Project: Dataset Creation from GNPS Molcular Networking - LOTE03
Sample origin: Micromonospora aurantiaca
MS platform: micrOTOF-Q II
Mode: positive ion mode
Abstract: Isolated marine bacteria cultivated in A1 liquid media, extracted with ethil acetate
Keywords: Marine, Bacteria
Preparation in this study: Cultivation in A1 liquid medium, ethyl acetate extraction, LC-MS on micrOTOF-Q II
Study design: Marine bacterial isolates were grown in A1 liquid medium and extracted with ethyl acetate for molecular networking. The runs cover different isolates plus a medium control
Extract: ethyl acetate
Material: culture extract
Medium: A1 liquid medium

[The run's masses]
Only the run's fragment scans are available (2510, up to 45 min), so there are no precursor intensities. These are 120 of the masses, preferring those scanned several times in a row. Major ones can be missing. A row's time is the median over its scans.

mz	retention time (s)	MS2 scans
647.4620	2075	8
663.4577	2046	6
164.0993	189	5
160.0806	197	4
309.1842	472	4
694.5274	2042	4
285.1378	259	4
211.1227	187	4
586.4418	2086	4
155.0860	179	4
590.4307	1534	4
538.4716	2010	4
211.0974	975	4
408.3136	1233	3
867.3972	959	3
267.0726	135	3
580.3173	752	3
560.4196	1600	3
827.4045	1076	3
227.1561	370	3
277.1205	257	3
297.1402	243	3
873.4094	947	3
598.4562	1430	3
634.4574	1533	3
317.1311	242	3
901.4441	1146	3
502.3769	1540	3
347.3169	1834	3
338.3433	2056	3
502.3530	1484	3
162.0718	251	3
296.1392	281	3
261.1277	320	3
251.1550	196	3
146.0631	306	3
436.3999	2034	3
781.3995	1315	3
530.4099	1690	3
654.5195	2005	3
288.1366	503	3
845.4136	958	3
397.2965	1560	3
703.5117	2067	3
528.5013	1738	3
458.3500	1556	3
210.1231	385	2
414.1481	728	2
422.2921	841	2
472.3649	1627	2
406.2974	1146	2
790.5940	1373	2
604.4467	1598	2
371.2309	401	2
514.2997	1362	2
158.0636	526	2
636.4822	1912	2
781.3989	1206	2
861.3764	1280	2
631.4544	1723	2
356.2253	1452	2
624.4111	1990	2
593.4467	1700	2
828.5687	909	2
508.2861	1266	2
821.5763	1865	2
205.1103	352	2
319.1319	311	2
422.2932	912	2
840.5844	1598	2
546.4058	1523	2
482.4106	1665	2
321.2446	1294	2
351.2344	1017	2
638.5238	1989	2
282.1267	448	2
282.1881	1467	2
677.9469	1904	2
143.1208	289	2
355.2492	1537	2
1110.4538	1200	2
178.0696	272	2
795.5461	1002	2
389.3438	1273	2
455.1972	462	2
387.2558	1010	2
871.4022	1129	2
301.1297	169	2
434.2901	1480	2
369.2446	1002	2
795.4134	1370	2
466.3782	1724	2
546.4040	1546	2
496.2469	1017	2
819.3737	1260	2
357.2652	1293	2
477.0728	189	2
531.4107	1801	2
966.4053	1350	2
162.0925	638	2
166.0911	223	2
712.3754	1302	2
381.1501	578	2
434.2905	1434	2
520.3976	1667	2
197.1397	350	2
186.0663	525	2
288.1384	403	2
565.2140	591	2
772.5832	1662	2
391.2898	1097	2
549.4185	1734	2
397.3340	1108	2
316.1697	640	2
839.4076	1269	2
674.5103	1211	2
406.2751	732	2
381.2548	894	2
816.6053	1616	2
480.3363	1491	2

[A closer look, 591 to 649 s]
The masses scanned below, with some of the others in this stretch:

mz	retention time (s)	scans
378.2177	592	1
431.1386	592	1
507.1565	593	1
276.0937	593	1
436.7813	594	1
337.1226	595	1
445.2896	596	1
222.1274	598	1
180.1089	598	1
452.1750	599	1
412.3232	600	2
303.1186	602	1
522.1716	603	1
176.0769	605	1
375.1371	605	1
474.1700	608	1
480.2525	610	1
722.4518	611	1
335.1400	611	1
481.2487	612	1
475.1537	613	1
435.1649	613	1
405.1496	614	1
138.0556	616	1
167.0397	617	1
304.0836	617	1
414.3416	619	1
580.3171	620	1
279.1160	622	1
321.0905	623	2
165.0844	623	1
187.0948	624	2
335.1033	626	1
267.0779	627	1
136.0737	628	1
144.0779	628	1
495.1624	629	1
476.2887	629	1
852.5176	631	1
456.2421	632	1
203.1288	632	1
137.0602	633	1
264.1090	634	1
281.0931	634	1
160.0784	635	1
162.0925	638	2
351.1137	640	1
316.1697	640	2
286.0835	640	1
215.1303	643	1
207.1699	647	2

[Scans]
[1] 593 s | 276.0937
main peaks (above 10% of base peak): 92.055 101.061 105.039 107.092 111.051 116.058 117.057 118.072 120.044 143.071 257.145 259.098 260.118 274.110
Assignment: No annotation.

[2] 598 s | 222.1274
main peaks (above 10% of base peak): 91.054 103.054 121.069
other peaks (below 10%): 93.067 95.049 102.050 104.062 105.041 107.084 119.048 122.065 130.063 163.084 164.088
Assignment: Ranked ion formulas (unconfirmed): C8H20N3O2S+ 0.12.

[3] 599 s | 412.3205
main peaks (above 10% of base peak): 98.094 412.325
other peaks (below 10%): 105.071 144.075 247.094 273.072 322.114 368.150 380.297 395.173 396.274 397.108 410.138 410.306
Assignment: Ion formula C27H42NO2+; adduct and structure open. A better scan would help confirm this.

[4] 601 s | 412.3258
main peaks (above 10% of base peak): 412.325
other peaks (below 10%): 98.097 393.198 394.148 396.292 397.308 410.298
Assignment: Ion formula C27H42NO2+; adduct and structure open. Confidence 0.99.
Fragment ions:
98.097: C6H12N+
396.292: C26H38NO2+ (loss of CH4)
412.325: C27H42NO2+ (precursor)

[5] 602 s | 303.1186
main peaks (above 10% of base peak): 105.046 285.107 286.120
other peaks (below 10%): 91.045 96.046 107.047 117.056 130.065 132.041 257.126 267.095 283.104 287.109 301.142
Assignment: Losses from the precursor: H2O to 285.107. Ranked ion formulas (unconfirmed): C12H19N2O7+ 0.67. Top candidate: [M+H]+ of C12H18N2O7. Assuming C12H19N2O7+: assigned ions: 285.107 C12H17N2O6+, 130.065 C9H8N+, 105.046 C6H5N2+.

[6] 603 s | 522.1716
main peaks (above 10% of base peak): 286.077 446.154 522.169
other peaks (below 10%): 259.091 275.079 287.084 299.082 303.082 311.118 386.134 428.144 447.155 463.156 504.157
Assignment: Losses from the precursor: H2O to 504.157.

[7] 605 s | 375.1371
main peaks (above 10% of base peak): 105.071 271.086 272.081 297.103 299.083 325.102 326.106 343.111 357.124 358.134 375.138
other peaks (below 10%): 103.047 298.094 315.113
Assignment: Losses from the precursor: H2O to 357.124, CH4O to 343.111, C2H4O2 to 315.113. Ranked ion formulas (unconfirmed): C20H24O5P+ 0.51; C19H20FN2O5+ 0.34; C19H23N2O4S+ 0.09. Assuming C20H24O5P+: fragments: 357.124 C20H22O4P+, 343.111 C19H20O4P+, 325.102 C19H18O3P+, 315.113 C18H20O3P+, 299.083 C17H16O3P+, 105.071 C8H9+.

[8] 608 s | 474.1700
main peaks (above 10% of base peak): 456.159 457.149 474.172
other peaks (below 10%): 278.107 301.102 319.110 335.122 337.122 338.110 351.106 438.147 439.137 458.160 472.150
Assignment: Losses from the precursor: H2O to 456.159, 2 H2O to 438.147. Ranked ion formulas (unconfirmed): C23H28N3O6S+ 0.17.

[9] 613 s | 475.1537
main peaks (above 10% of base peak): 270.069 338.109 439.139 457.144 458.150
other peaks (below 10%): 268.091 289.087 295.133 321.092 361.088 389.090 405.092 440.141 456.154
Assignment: Losses from the precursor: H2O to 457.144. Ranked ion formulas (unconfirmed): C19H27N2O12+ 0.20.

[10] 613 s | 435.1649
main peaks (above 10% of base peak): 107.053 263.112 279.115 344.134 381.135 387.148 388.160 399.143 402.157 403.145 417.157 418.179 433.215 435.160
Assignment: Losses from the precursor: H2O to 417.157, 2 H2O to 399.143, 3 H2O to 381.135.

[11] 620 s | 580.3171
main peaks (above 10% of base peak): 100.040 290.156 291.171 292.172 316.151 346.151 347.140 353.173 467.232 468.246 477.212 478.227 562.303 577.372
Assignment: Losses from the precursor: H2O to 562.303. Fragments with one fitting formula: 100.040 C4H6NO2+. Ranked ion formulas (unconfirmed): C36H42N3O4+ 0.13.

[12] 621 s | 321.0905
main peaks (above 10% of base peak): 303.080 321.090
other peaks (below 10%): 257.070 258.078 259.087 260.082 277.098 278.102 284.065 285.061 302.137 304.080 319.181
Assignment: Likely formula C18H12N2O4 ([M+H]+, ion C18H13N2O4+). Confidence 0.93.
Fragment ions:
257.070: C17H9N2O+ (loss of CH2O2 + H2O)
259.087: C17H11N2O+ (loss of CH2O3)
277.098: C17H13N2O2+ (loss of CO2)
303.080: C18H11N2O3+ (loss of H2O)
321.090: C18H13N2O4+ (precursor)

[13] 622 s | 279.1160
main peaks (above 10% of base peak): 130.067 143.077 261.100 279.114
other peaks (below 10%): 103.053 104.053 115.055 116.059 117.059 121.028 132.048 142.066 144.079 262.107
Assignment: Likely formula C17H14N2O2 ([M+H]+, ion C17H15N2O2+). Confidence 0.77.
Chance of each structure for C17H14N2O2 [M+H]+:
4-(quinolin-4-ylmethylamino)benzoic acid, O=C(O)c1ccc(NCc2ccnc3ccccc23)cc1: 0.05
4-(isoquinolin-4-ylmethylamino)benzoic acid, O=C(O)c1ccc(NCc2cncc3ccccc23)cc1: 0.05
something else: 0.90
Fragment ions:
103.053: C8H7+
115.055: C9H7+
121.028: C7H5O2+
130.067: C9H8N+
142.066: C10H8N+
261.100: C17H13N2O+ (loss of H2O)
279.114: C17H15N2O2+ (precursor)

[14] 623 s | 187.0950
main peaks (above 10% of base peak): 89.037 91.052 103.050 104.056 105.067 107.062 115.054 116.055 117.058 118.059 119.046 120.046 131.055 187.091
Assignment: No annotation.

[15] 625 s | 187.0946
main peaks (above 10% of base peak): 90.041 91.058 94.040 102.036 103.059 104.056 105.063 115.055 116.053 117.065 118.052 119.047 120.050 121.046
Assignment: Unknown.

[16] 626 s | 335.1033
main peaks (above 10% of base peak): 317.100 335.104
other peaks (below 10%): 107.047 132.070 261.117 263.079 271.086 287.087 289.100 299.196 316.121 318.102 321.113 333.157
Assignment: Losses from the precursor: CH2O2 + H2O to 271.086.

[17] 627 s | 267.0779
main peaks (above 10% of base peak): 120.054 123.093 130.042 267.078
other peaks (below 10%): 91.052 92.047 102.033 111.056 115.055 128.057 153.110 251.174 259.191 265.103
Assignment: Fragments with one fitting formula: 123.093 C7H11N2+, 111.056 C5H7N2O+. Ranked ion formulas (unconfirmed): C15H11N2O3+ 0.37.

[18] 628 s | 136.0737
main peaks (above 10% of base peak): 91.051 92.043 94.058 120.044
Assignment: Ion formula probably C6H11NNaO+. Confidence 0.54.
Chance of each structure for C6H11NO [M+Na]+:
Caprolactam, OC1=NCCCCC1: 0.30
something else: 0.70
Fragment ions:
120.044: C5H7NNaO+ (loss of CH4)

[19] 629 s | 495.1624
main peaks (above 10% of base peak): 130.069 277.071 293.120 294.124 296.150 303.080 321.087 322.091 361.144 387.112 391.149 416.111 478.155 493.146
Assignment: Ranked ion formulas (unconfirmed): C22H27N2O11+ 0.12.

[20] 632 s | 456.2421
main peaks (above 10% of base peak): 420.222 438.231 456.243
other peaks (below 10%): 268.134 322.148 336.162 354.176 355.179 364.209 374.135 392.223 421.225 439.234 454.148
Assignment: Losses from the precursor: H2O to 438.231, 2 H2O to 420.222, CH2O2 + H2O to 392.223.

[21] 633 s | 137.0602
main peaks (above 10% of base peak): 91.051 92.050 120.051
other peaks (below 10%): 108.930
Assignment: Ion formula probably C8H9O2+. Some main peaks are unassigned, so the spectrum may be mixed.

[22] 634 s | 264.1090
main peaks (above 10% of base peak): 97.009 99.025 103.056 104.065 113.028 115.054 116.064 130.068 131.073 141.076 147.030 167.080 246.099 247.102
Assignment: Losses from the precursor: H2O to 246.099. Ranked ion formulas (unconfirmed): C11H22NO2S2+ 0.18.

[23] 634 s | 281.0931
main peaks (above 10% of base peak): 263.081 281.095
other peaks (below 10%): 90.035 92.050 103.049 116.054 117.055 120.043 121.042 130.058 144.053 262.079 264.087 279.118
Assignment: Likely formula C16H12N2O3 ([M+H]+, ion C16H13N2O3+). A better scan would help confirm this. Confidence 0.92.
Fragment ions:
120.043: C7H6NO+
263.081: C16H11N2O2+ (loss of H2O)
281.095: C16H13N2O3+ (precursor)

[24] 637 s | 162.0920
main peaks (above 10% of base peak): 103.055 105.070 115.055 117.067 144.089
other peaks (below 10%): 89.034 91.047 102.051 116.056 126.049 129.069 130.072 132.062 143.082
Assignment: Ion formula probably C10H12NO+. A better scan would help confirm this. Confidence 0.84.
Fragment ions:
103.055: C8H7+ (loss of C2H5NO)
105.070: C8H9+ (loss of C2H3NO)
115.055: C9H7+ (loss of CH5NO)

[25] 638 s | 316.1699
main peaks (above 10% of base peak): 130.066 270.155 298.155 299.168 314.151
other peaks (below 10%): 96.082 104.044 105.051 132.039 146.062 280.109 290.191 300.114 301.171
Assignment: Ranked ion formulas (unconfirmed): C14H26N3O3S+ 0.41.

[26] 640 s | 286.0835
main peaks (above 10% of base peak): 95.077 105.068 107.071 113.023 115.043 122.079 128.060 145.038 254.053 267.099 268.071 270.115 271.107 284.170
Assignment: Losses from the precursor: H2O to 268.071.

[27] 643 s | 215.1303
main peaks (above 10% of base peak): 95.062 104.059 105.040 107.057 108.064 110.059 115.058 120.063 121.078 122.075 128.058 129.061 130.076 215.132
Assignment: Fragments with one fitting formula: 95.062 C5H7N2+.

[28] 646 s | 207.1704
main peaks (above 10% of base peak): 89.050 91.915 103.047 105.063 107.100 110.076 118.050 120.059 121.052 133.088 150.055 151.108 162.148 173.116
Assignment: Losses from the precursor: CH3NO to 162.148, C4H8 to 151.108. Fragments with one fitting formula: 162.148 C8H20NO2+.

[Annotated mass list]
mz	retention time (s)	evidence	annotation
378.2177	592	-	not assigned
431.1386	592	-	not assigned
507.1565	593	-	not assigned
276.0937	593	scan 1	not assigned
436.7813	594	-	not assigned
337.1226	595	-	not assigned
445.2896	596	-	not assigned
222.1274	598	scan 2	not assigned
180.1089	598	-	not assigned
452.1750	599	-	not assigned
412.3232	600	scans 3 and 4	probably C27H42NO2+
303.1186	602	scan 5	not assigned
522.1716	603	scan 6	not assigned
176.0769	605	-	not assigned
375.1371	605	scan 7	not assigned
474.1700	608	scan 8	not assigned
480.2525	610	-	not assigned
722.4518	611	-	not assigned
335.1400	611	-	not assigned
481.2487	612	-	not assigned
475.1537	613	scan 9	not assigned
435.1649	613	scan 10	not assigned
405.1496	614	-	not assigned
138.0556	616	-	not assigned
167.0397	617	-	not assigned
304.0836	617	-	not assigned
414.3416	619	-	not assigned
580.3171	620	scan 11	not assigned
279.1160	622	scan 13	probably C17H14N2O2 [M+H]+
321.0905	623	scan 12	probably C18H12N2O4 [M+H]+
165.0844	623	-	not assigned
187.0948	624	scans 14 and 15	not assigned
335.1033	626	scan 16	not assigned
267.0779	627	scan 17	not assigned
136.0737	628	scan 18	tentatively C6H11NNaO+
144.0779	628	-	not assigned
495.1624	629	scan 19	not assigned
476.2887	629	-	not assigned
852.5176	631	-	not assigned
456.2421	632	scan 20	not assigned
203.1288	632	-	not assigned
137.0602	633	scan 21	tentatively C8H9O2+ (the spectrum may be mixed)
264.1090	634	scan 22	not assigned
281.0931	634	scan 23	probably C16H12N2O3 [M+H]+
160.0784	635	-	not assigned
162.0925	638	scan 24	tentatively C10H12NO+
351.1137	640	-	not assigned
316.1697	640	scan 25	not assigned
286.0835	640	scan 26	not assigned
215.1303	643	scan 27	not assigned
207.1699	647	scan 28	not assigned